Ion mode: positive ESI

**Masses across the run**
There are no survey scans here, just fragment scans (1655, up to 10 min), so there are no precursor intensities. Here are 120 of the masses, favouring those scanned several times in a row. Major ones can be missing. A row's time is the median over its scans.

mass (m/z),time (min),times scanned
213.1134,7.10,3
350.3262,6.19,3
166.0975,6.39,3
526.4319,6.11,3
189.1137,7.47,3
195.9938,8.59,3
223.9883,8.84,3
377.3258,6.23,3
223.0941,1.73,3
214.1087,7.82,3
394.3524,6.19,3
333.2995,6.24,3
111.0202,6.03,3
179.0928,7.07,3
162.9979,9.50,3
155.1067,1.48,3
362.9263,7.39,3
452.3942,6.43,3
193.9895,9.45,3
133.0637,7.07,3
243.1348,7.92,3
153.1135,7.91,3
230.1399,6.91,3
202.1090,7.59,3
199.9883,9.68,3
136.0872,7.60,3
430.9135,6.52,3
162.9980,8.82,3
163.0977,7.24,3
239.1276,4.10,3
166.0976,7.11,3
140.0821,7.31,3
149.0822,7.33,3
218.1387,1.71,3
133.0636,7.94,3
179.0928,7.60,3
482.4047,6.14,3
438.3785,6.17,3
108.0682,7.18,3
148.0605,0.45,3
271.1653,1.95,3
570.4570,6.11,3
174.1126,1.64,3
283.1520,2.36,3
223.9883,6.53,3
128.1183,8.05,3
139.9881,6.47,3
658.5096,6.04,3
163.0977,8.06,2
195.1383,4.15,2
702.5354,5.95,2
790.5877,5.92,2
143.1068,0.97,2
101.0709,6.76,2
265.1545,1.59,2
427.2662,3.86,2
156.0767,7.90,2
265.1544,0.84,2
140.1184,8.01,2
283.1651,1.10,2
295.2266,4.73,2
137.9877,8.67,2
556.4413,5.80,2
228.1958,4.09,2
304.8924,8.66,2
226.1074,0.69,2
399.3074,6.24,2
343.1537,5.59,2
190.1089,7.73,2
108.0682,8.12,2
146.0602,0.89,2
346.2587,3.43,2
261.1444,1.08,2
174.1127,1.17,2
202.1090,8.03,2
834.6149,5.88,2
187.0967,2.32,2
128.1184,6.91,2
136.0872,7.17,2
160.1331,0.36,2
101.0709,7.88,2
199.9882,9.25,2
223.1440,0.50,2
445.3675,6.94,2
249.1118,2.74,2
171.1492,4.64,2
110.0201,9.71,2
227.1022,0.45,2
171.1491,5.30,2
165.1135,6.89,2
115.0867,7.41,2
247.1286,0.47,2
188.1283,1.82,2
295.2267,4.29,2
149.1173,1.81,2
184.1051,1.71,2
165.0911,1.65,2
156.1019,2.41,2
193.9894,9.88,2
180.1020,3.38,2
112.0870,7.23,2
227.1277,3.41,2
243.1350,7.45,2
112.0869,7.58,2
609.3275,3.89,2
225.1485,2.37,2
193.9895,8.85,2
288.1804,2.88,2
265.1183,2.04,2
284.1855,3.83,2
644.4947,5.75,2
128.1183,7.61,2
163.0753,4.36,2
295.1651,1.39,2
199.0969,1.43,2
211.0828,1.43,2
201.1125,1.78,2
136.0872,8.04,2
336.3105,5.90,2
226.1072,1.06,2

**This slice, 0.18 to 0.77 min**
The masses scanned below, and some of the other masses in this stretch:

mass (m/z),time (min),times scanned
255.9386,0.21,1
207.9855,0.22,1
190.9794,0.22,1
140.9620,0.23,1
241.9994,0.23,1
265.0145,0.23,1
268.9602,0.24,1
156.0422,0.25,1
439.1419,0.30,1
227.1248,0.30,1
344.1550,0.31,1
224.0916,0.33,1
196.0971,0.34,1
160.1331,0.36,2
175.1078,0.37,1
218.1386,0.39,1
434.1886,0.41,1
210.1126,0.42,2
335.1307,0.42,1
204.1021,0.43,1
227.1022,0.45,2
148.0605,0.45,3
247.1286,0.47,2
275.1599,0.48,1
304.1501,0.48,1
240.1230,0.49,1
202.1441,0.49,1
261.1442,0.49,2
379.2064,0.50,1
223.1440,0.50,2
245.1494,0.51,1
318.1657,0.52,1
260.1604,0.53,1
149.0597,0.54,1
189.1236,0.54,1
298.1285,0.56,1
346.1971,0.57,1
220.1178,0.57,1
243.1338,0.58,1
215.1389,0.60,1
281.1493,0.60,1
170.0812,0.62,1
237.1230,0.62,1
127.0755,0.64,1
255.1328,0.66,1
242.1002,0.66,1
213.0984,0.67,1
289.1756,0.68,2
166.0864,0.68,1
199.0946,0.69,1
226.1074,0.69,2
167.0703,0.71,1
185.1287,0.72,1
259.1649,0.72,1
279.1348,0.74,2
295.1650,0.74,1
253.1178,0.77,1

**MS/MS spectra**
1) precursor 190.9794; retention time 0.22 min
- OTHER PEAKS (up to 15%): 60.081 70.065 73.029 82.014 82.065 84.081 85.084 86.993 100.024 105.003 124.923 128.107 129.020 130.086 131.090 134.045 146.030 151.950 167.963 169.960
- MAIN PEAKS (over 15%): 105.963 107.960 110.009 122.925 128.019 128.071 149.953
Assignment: Unassigned.

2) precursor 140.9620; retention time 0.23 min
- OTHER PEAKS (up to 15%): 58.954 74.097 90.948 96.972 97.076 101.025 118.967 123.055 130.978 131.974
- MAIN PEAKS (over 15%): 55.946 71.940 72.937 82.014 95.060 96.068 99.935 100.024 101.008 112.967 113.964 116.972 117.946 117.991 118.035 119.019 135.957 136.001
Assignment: Likely iron adduct ion: FeC2H3N3O+.

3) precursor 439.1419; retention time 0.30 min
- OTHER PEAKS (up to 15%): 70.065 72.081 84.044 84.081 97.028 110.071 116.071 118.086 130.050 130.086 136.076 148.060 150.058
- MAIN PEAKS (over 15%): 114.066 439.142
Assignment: The ion is C15H28NaO13+. This ion alone may not settle the call.

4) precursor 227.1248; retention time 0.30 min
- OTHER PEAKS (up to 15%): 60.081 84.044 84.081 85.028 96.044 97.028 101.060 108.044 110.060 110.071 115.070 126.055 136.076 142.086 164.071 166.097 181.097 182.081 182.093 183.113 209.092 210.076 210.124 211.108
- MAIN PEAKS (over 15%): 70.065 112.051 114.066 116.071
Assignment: Possibly a dimer of the ion at 114.066. Candidate ion formulas, none certain: C8H15N6O2+, score 0.17. Small ions: 114.066 C4H8N3O+, 112.051 C4H6N3O+, 101.060 C5H9O2+.

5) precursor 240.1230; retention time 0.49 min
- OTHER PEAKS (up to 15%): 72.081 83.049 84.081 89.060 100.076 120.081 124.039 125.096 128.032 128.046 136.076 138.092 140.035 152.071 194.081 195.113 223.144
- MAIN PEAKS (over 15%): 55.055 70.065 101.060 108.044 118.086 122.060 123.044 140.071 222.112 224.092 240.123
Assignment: The ion is C12H18NO4+.
Peaks: 55.055 C4H7+ (C8H11NO4 lost) | 70.065 C4H8N+ (C8H10O4 lost) | 72.081 C4H10N+ (C8H8O4 lost) | 83.049 C5H7O+ (C7H11NO3 lost) | 84.081 C5H10N+ (C7H8O4 lost) | 89.060 C4H9O2+ (C8H9NO2 lost) | 100.076 C5H10NO+ (C7H8O3 lost) | 101.060 C5H9O2+ (C7H9NO2 lost) | 108.044 C6H6NO+ (C6H12O3 lost) | 118.086 C5H12NO2+ (C7H6O2 lost) | 120.081 C8H10N+ (C4H8O4 lost) | 122.060 C7H8NO+ (C5H10O3 lost) | 123.044 C7H7O2+ (C5H11NO2 lost) | 124.039 C6H6NO2+ (C6H12O2 lost) | 125.096 C8H13O+ (C4H5NO3 lost) | 136.076 C8H10NO+ (C4H8O3 lost) | 138.092 C8H12NO+ (C4H6O3 lost) | 140.035 C6H6NO3+ (C6H12O lost) | 140.071 C7H10NO2+ (C5H8O2 lost) | 152.071 C8H10NO2+ (C4H8O2 lost) | 194.081 C10H12NO3+ (C2H6O lost) | 222.112 C12H16NO3+ (H2O lost) | 224.092 C11H14NO4+ (CH4 lost) | 240.123 precursor

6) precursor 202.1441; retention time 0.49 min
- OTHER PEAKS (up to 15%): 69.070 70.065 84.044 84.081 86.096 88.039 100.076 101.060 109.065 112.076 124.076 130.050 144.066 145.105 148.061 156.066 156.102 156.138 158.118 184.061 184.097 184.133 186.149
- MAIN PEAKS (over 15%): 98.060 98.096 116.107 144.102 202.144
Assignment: Ion C10H20NO3+, likely [M+H]+ of C10H19NO3; structure open.
Structure candidates for C10H19NO3 [M+H]+, most likely first: 0.05 CCC(C)C(NCCC(C)=O)C(=O)O (in silico) | 0.05 CC(=O)CC(C)NC(C(=O)O)C(C)C | 0.04 CC(=O)CCNC(CC(C)C)C(=O)O (in silico) | 0.86 other
Peaks: 70.065 C4H8N+ (C6H12O3 lost) | 84.044 C4H6NO+ (C6H14O2 lost) | 84.081 C5H10N+ (C5H10O3 lost) | 86.096 C5H12N+ (C5H8O3 lost) | 88.039 C3H6NO2+ (C7H14O lost) | 98.060 C5H8NO+ (C5H12O2 lost) | 98.096 C6H12N+ (C4H8O3 lost) | 100.076 C5H10NO+ (C5H10O2 lost) | 101.060 C5H9O2+ (C5H11NO lost) | 112.076 C6H10NO+ (C4H10O2 lost) | 116.107 C6H14NO+ (C4H6O2 lost) | 130.050 C5H8NO3+ (C5H12 lost) | 144.066 C6H10NO3+ (C4H10 lost) | 144.102 C7H14NO2+ (C3H6O lost) | 156.102 C8H14NO2+ (C2H6O lost) | 156.138 C9H18NO+ (CH2O2 lost) | 158.118 C8H16NO2+ (C2H4O lost) | 184.133 C10H18NO2+ (H2O lost) | 202.144 precursor

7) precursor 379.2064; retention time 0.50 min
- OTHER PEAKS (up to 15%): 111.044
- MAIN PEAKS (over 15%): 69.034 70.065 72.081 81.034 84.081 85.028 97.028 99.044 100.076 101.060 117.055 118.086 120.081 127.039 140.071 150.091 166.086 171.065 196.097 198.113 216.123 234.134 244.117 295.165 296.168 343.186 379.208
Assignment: Ion C16H31N2O8+, likely [M+H]+ of C16H30N2O8; structure open.
Structure candidates for C16H30N2O8 [M+H]+, most likely first: 0.14 CC(C)C(NC(=O)C(NCC(=O)C(O)C(O)C(O)CO)C(C)C)C(=O)O (in silico) | 0.86 other
Peaks: 69.034 C4H5O+ | 70.065 C4H8N+ | 72.081 C4H10N+ | 81.034 C5H5O+ | 84.081 C5H10N+ | 85.028 C4H5O2+ | 97.028 C5H5O2+ | 99.044 C5H7O2+ | 100.076 C5H10NO+ | 101.060 C5H9O2+ | 111.044 C6H7O2+ | 117.055 C5H9O3+ | 118.086 C5H12NO2+ | 120.081 C8H10N+ | 127.039 C6H7O3+ | 140.071 C7H10NO2+ | 150.091 C9H12NO+ | 166.086 C9H12NO2+ | 171.065 C8H11O4+ | 196.097 C10H14NO3+ | 198.113 C10H16NO3+ (C6H15NO5 lost) | 216.123 C10H18NO4+ (C6H13NO4 lost) | 234.134 C10H20NO5+ (C6H11NO3 lost) | 244.117 C11H18NO5+ (C5H13NO3 lost) | 295.165 C15H23N2O4+ | 343.186 C16H27N2O6+ (2 H2O lost) | 379.208 precursor

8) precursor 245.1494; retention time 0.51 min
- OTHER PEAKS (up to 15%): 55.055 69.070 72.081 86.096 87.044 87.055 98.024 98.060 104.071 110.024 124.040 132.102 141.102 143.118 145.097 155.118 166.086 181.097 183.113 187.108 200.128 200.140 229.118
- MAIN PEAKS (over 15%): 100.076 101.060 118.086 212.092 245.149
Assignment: The ion is C11H21N2O4+. Likely class: Carboxylic acids and derivatives.
Peaks: 55.055 C4H7+ (C7H14N2O4 lost) | 69.070 C5H9+ (C6H12N2O4 lost) | 72.081 C4H10N+ (C7H11NO4 lost) | 86.096 C5H12N+ (C6H9NO4 lost) | 87.044 C4H7O2+ (C7H14N2O2 lost) | 87.055 C3H7N2O+ (C8H14O3 lost) | 98.024 C4H4NO2+ (C7H17NO2 lost) | 98.060 C5H8NO+ (C6H13NO3 lost) | 100.076 C5H10NO+ (C6H11NO3 lost) | 101.060 C5H9O2+ (C6H12N2O2 lost) | 104.071 C4H10NO2+ (C7H11NO2 lost) | 110.024 C5H4NO2+ | 118.086 C5H12NO2+ (C6H9NO2 lost) | 124.040 C6H6NO2+ | 132.102 C6H14NO2+ (C5H7NO2 lost) | 141.102 C7H13N2O+ (C4H8O3 lost) | 143.118 C7H15N2O+ (C4H6O3 lost) | 145.097 C6H13N2O2+ (C5H8O2 lost) | 155.118 C8H15N2O+ (C3H6O3 lost) | 166.086 C9H12NO2+ | 181.097 C9H13N2O2+ | 183.113 C9H15N2O2+ (C2H6O2 lost) | 187.108 C8H15N2O3+ (C3H6O lost) | 200.128 C10H18NO3+ (CH3NO lost) | 229.118 C10H17N2O4+ (CH4 lost) | 245.149 precursor

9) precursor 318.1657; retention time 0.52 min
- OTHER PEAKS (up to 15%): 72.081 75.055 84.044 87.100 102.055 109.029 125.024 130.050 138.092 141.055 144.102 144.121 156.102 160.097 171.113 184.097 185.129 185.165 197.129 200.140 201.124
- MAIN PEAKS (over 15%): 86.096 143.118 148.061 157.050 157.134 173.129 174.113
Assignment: Ion C13H24N3O6+, likely [M+H]+ of C13H23N3O6; structure open.
Peaks: 72.081 C4H10N+ | 75.055 C2H7N2O+ | 84.044 C4H6NO+ | 86.096 C5H12N+ | 102.055 C4H8NO2+ | 109.029 C6H5O2+ | 125.024 C6H5O3+ (C7H19N3O3 lost) | 130.050 C5H8NO3+ (C8H16N2O3 lost) | 138.092 C8H12NO+ (C5H12N2O5 lost) | 141.055 C7H9O3+ (C6H15N3O3 lost) | 143.118 C7H15N2O+ (C6H9NO5 lost) | 144.102 C7H14NO2+ (C6H10N2O4 lost) | 148.061 C5H10NO4+ (C8H14N2O2 lost) | 156.102 C8H14NO2+ (C5H10N2O4 lost) | 157.050 C7H9O4+ (C6H15N3O2 lost) | 157.134 C8H17N2O+ (C5H7NO5 lost) | 160.097 C7H14NO3+ (C6H10N2O3 lost) | 171.113 C8H15N2O2+ (C5H9NO4 lost) | 173.129 C8H17N2O2+ (C5H7NO4 lost) | 174.113 C8H16NO3+ (C5H8N2O3 lost) | 184.097 C9H14NO3+ (C4H10N2O3 lost) | 185.129 C9H17N2O2+ (C4H7NO4 lost) | 185.165 C10H21N2O+ (C3H3NO5 lost) | 197.129 C10H17N2O2+ (C3H7NO4 lost) | 200.140 C9H18N3O2+ (C4H6O4 lost) | 201.124 C9H17N2O3+ (C4H7NO3 lost)

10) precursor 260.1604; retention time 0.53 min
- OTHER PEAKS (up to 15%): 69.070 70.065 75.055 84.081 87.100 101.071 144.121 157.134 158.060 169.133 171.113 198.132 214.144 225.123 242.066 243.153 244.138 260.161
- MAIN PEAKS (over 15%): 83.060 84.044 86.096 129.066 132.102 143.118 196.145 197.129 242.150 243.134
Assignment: Ion C11H22N3O4+, likely [M+H]+ of C11H21N3O4; structure open. Likely class: Carboxylic acids and derivatives.
Structure candidates for C11H21N3O4 [M+H]+, most likely first: 0.10 Gln-Ile, CCC(C)C(NC(=O)C(N)CCC(N)=O)C(=O)O | 0.06 Gln-Leu, CC(C)CC(NC(=O)C(N)CCC(N)=O)C(=O)O | 0.84 other
Peaks: 69.070 C5H9+ (C6H13N3O4 lost) | 75.055 C2H7N2O+ (C9H15NO3 lost) | 83.060 C4H7N2+ (C7H15NO4 lost) | 84.044 C4H6NO+ (C7H16N2O3 lost) | 84.081 C5H10N+ (C6H12N2O4 lost) | 86.096 C5H12N+ (C6H10N2O4 lost) | 101.071 C4H9N2O+ (C7H13NO3 lost) | 129.066 C5H9N2O2+ (C6H13NO2 lost) | 132.102 C6H14NO2+ (C5H8N2O2 lost) | 143.118 C7H15N2O+ (C4H7NO3 lost) | 171.113 C8H15N2O2+ (C3H7NO2 lost) | 196.145 C10H18N3O+ (CH2O2 + H2O lost) | 197.129 C10H17N2O2+ (CH5NO2 lost) | 242.150 C11H20N3O3+ (H2O lost) | 243.134 C11H19N2O4+ (NH3 lost) | 260.161 precursor

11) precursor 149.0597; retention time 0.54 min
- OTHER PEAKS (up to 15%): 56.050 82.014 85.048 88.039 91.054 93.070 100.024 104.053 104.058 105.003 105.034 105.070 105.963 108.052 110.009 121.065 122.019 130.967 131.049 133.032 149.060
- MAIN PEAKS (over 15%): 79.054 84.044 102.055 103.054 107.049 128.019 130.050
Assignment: Ion C9H9O2+, likely [M+H]+ of C9H8O2; structure open.
Peaks: 79.054 C6H7+ (C3H2O2 lost) | 93.070 C7H9+ (C2O2 lost) | 103.054 C8H7+ (CH2O2 lost) | 105.034 C7H5O+ (C2H4O lost) | 107.049 C7H7O+ (C2H2O lost) | 121.065 C8H9O+ (CO lost) | 131.049 C9H7O+ (H2O lost) | 149.060 precursor

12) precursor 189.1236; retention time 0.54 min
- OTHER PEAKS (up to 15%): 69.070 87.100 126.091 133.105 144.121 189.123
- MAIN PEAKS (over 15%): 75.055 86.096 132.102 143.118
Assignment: Ion C8H17N2O3+, likely [M+H]+ of C8H16N2O3; structure open.
Structure candidates for C8H16N2O3 [M+H]+, most likely first: 0.15 Gly-Ile, CCC(C)C(NC(=O)CN)C(=O)O | 0.12 Gly-Leu, CC(C)CC(NC(=O)CN)C(=O)O | 0.73 other
Peaks: 69.070 C5H9+ (C3H8N2O3 lost) | 75.055 C2H7N2O+ (C6H10O2 lost) | 86.096 C5H12N+ (C3H5NO3 lost) | 132.102 C6H14NO2+ (C2H3NO lost) | 143.118 C7H15N2O+ (CH2O2 lost) | 189.123 precursor

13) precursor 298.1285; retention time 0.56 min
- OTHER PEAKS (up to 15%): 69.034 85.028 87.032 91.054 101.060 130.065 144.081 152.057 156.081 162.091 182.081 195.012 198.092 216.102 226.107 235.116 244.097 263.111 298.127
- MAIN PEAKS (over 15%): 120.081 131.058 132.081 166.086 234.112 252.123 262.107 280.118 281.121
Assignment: Ion C14H20NO6+, likely [M+H]+ of C14H19NO6; structure open.
Structure candidates for C14H19NO6 [M+H]+, most likely first: 0.24 O=C(O)C(Cc1ccccc1)NCC1(O)OCC(O)C1O | 0.19 O=C(O)C(Cc1ccccc1)NCC(=O)C(O)C(O)CO | 0.57 other
Peaks: 69.034 C4H5O+ | 85.028 C4H5O2+ | 91.054 C7H7+ | 101.060 C5H9O2+ (C9H11NO4 lost) | 120.081 C8H10N+ (C6H10O6 lost) | 130.065 C9H8N+ (C5H12O6 lost) | 132.081 C9H10N+ (C5H10O6 lost) | 144.081 C10H10N+ (C4H10O6 lost) | 156.081 C11H10N+ | 162.091 C10H12NO+ (C4H8O5 lost) | 166.086 C9H12NO2+ (C5H8O4 lost) | 182.081 C9H12NO3+ (C5H8O3 lost) | 198.092 C13H12NO+ | 216.102 C13H14NO2+ | 226.107 C11H16NO4+ (C3H4O2 lost) | 234.112 C13H16NO3+ (CH2O2 + H2O lost) | 244.097 C14H14NO3+ (3 H2O lost) | 252.123 C13H18NO4+ (CH2O2 lost) | 262.107 C14H16NO4+ (2 H2O lost) | 280.118 C14H18NO5+ (H2O lost) | 298.127 precursor

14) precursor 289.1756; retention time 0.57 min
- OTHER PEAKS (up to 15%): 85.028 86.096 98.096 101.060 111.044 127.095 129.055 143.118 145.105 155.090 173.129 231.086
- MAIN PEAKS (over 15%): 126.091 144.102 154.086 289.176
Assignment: Ion C13H25N2O5+, likely [M+H]+ of C13H24N2O5; structure open. Likely class: Carboxylic acids and derivatives.
Peaks: 85.028 C4H5O2+ | 86.096 C5H12N+ | 98.096 C6H12N+ (C7H13NO5 lost) | 101.060 C5H9O2+ (C8H16N2O3 lost) | 126.091 C7H12NO+ (C6H13NO4 lost) | 143.118 C7H15N2O+ (C6H10O4 lost) | 144.102 C7H14NO2+ (C6H11NO3 lost) | 154.086 C8H12NO2+ (C5H13NO3 lost) | 173.129 C8H17N2O2+ (C5H8O3 lost) | 289.176 precursor

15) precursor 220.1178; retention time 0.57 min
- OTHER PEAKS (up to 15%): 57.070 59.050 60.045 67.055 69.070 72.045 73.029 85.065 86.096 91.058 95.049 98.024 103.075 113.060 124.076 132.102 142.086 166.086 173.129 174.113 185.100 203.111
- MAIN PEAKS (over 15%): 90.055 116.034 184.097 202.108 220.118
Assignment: [M+H]+, C9H17NO5, CC(C)(CO)C(O)C(=O)NCCC(=O)O, pantothenic acid [level 2].
Peaks: 57.070 C4H9+ (C5H9NO5 lost) | 59.050 C3H7O+ (C6H11NO4 lost) | 67.055 C5H7+ (C4H11NO5 lost) | 69.070 C5H9+ (C4H9NO5 lost) | 72.045 C3H6NO+ (C6H12O4 lost) | 73.029 C3H5O2+ (C6H13NO3 lost) | 85.065 C5H9O+ (C4H9NO4 lost) | 86.096 C5H12N+ (C4H6O5 lost) | 90.055 C3H8NO2+ (C6H10O3 lost) | 95.049 C6H7O+ | 98.024 C4H4NO2+ | 103.075 C5H11O2+ (C4H7NO3 lost) | 113.060 C6H9O2+ (C3H9NO3 lost) | 116.034 C4H6NO3+ (C5H12O2 lost) | 124.076 C7H10NO+ | 142.086 C7H12NO2+ (C2H6O3 lost) | 166.086 C9H12NO2+ (3 H2O lost) | 174.113 C8H16NO3+ (CH2O2 lost) | 184.097 C9H14NO3+ (2 H2O lost) | 202.108 C9H16NO4+ (H2O lost) | 220.118 precursor

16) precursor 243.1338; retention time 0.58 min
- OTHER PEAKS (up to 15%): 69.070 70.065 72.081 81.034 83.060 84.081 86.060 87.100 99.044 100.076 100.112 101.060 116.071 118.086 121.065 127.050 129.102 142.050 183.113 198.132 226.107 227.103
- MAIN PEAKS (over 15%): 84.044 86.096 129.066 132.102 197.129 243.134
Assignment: Appears at about the same time as scan 10, and the two masses fit one molecule, C11H21N3O4, as [M+H]+ there and [M+H-NH3]+ here. So this ion is probably C11H19N2O4+.
Peaks: 69.070 C5H9+ (C6H10N2O4 lost) | 70.065 C4H8N+ (C7H11NO4 lost) | 72.081 C4H10N+ (C7H9NO4 lost) | 84.044 C4H6NO+ (C7H13NO3 lost) | 84.081 C5H10N+ (C6H9NO4 lost) | 86.096 C5H12N+ (C6H7NO4 lost) | 100.076 C5H10NO+ (C6H9NO3 lost) | 100.112 C6H14N+ (C5H5NO4 lost) | 116.071 C5H10NO2+ (C6H9NO2 lost) | 118.086 C5H12NO2+ (C6H7NO2 lost) | 129.066 C5H9N2O2+ (C6H10O2 lost) | 132.102 C6H14NO2+ (C5H5NO2 lost) | 183.113 C9H15N2O2+ (C2H4O2 lost) | 197.129 C10H17N2O2+ (CH2O2 lost) | 243.134 precursor

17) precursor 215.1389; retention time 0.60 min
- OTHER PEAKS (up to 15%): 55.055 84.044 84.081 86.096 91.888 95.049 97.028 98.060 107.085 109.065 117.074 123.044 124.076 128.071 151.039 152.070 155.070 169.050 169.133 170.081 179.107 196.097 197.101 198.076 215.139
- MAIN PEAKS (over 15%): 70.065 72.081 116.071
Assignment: [M+H]+ of C10H18N2O3. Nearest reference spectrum Valylproline, CC(C)C(N)C(=O)N1CCCC1C(=O)O; the fit is partial, so an isomer is as likely. (Organic acids and derivatives / Carboxylic acids and derivatives).
Peaks: 55.055 C4H7+ (C6H12N2O3 lost) | 70.065 C4H8N+ (C6H11NO3 lost) | 72.081 C4H10N+ (C6H9NO3 lost) | 84.081 C5H10N+ (C5H9NO3 lost) | 86.096 C5H12N+ (C5H7NO3 lost) | 116.071 C5H10NO2+ (C5H9NO lost) | 170.081 C8H12NO3+ (C2H7N lost) | 215.139 precursor

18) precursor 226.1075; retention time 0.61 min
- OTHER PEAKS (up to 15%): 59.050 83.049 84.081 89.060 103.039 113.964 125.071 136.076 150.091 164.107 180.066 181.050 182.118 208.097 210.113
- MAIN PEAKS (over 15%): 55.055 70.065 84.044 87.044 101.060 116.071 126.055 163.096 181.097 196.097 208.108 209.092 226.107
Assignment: Ion C11H16NO4+, likely [M+H]+ of C11H15NO4; structure open.
Peaks: 55.055 C4H7+ (C7H9NO4 lost) | 59.050 C3H7O+ (C8H9NO3 lost) | 70.065 C4H8N+ (C7H8O4 lost) | 83.049 C5H7O+ (C6H9NO3 lost) | 84.044 C4H6NO+ (C7H10O3 lost) | 84.081 C5H10N+ (C6H6O4 lost) | 87.044 C4H7O2+ (C7H9NO2 lost) | 89.060 C4H9O2+ (C7H7NO2 lost) | 101.060 C5H9O2+ (C6H7NO2 lost) | 103.039 C4H7O3+ (C7H9NO lost) | 116.071 C5H10NO2+ (C6H6O2 lost) | 126.055 C6H8NO2+ (C5H8O2 lost) | 136.076 C8H10NO+ (C3H6O3 lost) | 150.091 C9H12NO+ (C2H4O3 lost) | 164.107 C10H14NO+ (CH2O3 lost) | 180.066 C9H10NO3+ (C2H6O lost) | 181.050 C9H9O4+ (C2H7N lost) | 182.118 C10H16NO2+ (CO2 lost) | 196.097 C10H14NO3+ (CH2O lost) | 208.097 C11H14NO3+ (H2O lost) | 226.107 precursor

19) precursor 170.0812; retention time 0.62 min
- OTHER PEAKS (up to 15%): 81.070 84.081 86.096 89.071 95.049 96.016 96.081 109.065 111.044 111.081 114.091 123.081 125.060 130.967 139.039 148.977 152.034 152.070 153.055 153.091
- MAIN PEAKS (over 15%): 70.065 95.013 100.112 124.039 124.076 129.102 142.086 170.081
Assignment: The ion is C8H12NO3+. Possibly formed in the source.
Peaks: 70.065 C4H8N+ (C4H4O3 lost) | 81.070 C6H9+ (C2H3NO3 lost) | 84.081 C5H10N+ (C3H2O3 lost) | 86.096 C5H12N+ (C3O3 lost) | 95.013 C5H3O2+ (C3H9NO lost) | 95.049 C6H7O+ (C2H5NO2 lost) | 96.081 C6H10N+ (C2H2O3 lost) | 109.065 C7H9O+ (CH3NO2 lost) | 111.044 C6H7O2+ (C2H5NO lost) | 111.081 C7H11O+ (CHNO2 lost) | 114.091 C6H12NO+ (C2O2 lost) | 124.039 C6H6NO2+ (C2H6O lost) | 124.076 C7H10NO+ (CH2O2 lost) | 125.060 C7H9O2+ (CH3NO lost) | 142.086 C7H12NO2+ (CO lost) | 152.070 C8H10NO2+ (H2O lost) | 153.055 C8H9O3+ (NH3 lost) | 170.081 precursor

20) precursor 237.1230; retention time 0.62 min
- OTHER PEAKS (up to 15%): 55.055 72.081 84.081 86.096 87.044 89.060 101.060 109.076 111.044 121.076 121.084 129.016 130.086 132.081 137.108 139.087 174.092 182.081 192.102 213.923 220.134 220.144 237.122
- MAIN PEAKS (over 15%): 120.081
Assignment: The ion is C12H17N2O3+.
Peaks: 101.060 C5H9O2+ (C7H8N2O lost) | 109.076 C6H9N2+ (C6H8O3 lost) | 120.081 C8H10N+ (C4H7NO3 lost) | 137.108 C8H13N2+ (C4H4O3 lost) | 139.087 C7H11N2O+ (C5H6O2 lost) | 182.081 C9H12NO3+ (C3H5N lost) | 192.102 C11H14NO2+ (CH3NO lost) | 237.122 precursor

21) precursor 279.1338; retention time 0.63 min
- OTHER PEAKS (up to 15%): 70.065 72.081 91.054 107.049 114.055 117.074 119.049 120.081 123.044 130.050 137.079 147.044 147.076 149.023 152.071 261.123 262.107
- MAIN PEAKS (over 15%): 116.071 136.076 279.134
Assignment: [M+H]+, C14H18N2O4, C1CCN(C(=O)C(N)Cc2ccc(O)cc2)C1C(=O)O, tyrosyl-proline [level 2].
Peaks: 70.065 C4H8N+ pyrrolinium (proline/pyrrolidine immonium) | 72.081 C4H10N+ | 91.054 C7H7+ benzyl/tropylium | 114.055 C5H8NO2+ (C9H11NO2 lost) | 116.071 C5H10NO2+ (C9H9NO2 lost) | 119.049 C8H7O+ (C6H12N2O3 lost) | 120.081 C8H10N+ phenylalanine immonium | 136.076 C8H10NO+ tyrosine immonium | 147.044 C9H7O2+ (C5H12N2O2 lost) | 149.023 C8H5O3+ (C6H14N2O lost) | 262.107 C14H16NO4+ (NH3 lost) | 279.134 precursor

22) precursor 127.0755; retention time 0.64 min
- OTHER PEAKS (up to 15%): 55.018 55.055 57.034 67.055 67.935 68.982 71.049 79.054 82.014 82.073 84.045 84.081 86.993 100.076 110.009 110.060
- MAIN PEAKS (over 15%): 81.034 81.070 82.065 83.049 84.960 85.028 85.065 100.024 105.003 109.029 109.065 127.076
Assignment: The ion is C7H11O2+.
Peaks: 55.018 C3H3O+ (C4H8O lost) | 55.055 C4H7+ (C3H4O2 lost) | 57.034 C3H5O+ (C4H6O lost) | 67.055 C5H7+ (C2H4O2 lost) | 71.049 C4H7O+ (C3H4O lost) | 79.054 C6H7+ (CH4O2 lost) | 81.034 C5H5O+ (C2H6O lost) | 81.070 C6H9+ (CH2O2 lost) | 83.049 C5H7O+ (C2H4O lost) | 85.028 C4H5O2+ (C3H6 lost) | 85.065 C5H9O+ (C2H2O lost) | 109.065 C7H9O+ (H2O lost) | 127.076 precursor

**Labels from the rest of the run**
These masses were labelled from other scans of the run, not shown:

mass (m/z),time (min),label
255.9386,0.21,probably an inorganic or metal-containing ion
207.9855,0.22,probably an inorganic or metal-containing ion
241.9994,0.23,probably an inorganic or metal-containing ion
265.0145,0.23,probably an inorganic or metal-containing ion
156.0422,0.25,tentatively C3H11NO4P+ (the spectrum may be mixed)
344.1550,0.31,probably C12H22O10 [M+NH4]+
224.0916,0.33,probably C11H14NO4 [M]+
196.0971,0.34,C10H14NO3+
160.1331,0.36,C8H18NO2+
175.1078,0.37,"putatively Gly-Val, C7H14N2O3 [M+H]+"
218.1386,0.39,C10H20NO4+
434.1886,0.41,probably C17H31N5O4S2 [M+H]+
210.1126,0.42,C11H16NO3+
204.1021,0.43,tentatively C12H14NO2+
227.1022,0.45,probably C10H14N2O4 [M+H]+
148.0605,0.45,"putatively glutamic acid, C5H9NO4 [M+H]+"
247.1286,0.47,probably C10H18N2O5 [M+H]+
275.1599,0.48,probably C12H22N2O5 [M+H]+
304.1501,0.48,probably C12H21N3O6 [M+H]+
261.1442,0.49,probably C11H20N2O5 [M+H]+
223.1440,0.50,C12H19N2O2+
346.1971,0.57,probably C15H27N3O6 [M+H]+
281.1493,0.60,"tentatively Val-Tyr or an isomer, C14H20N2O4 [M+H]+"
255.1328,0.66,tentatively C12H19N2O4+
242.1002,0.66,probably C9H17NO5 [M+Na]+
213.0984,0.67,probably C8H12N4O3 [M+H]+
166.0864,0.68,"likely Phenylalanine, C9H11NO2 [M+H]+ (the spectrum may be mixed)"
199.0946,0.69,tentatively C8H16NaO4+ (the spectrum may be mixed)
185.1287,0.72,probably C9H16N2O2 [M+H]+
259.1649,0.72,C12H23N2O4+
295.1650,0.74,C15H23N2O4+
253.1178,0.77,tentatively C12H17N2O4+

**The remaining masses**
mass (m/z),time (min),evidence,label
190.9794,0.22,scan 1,not assigned
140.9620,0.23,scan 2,probably an iron adduct ion
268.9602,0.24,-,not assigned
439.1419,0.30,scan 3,probably C15H28NaO13+
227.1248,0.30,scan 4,not assigned
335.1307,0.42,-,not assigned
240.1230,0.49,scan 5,C12H18NO4+
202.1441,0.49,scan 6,probably C10H19NO3 [M+H]+
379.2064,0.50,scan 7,probably C16H30N2O8 [M+H]+
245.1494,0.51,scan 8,C11H21N2O4+
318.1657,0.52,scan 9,probably C13H23N3O6 [M+H]+
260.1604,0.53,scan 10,probably C11H21N3O4 [M+H]+
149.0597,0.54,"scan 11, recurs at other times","probably C9H8O2 [M+H]+ (perhaps background, or a peak's tail)"
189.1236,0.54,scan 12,probably C8H16N2O3 [M+H]+
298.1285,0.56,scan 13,probably C14H19NO6 [M+H]+
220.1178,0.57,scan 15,"putatively pantothenic acid, C9H17NO5 [M+H]+"
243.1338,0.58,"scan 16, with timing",probably [M+H-NH3]+ of the molecule that gives 260.1604 (C11H21N3O4)
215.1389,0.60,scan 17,"tentatively Valylproline or an isomer, C10H18N2O3 [M+H]+"
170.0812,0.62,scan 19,C8H12NO3+
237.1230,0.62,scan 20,C12H17N2O3+
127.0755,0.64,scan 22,C7H11O2+
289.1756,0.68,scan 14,probably C13H24N2O5 [M+H]+
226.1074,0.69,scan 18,probably C11H15NO4 [M+H]+
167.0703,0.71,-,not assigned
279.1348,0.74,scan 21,"putatively tyrosyl-proline, C14H18N2O4 [M+H]+"

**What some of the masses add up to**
- At 0.53 min, 2 masses probably come from one molecule, C11H21N3O4: 260.1604 [M+H]+ and 243.1338 [M+H-NH3]+.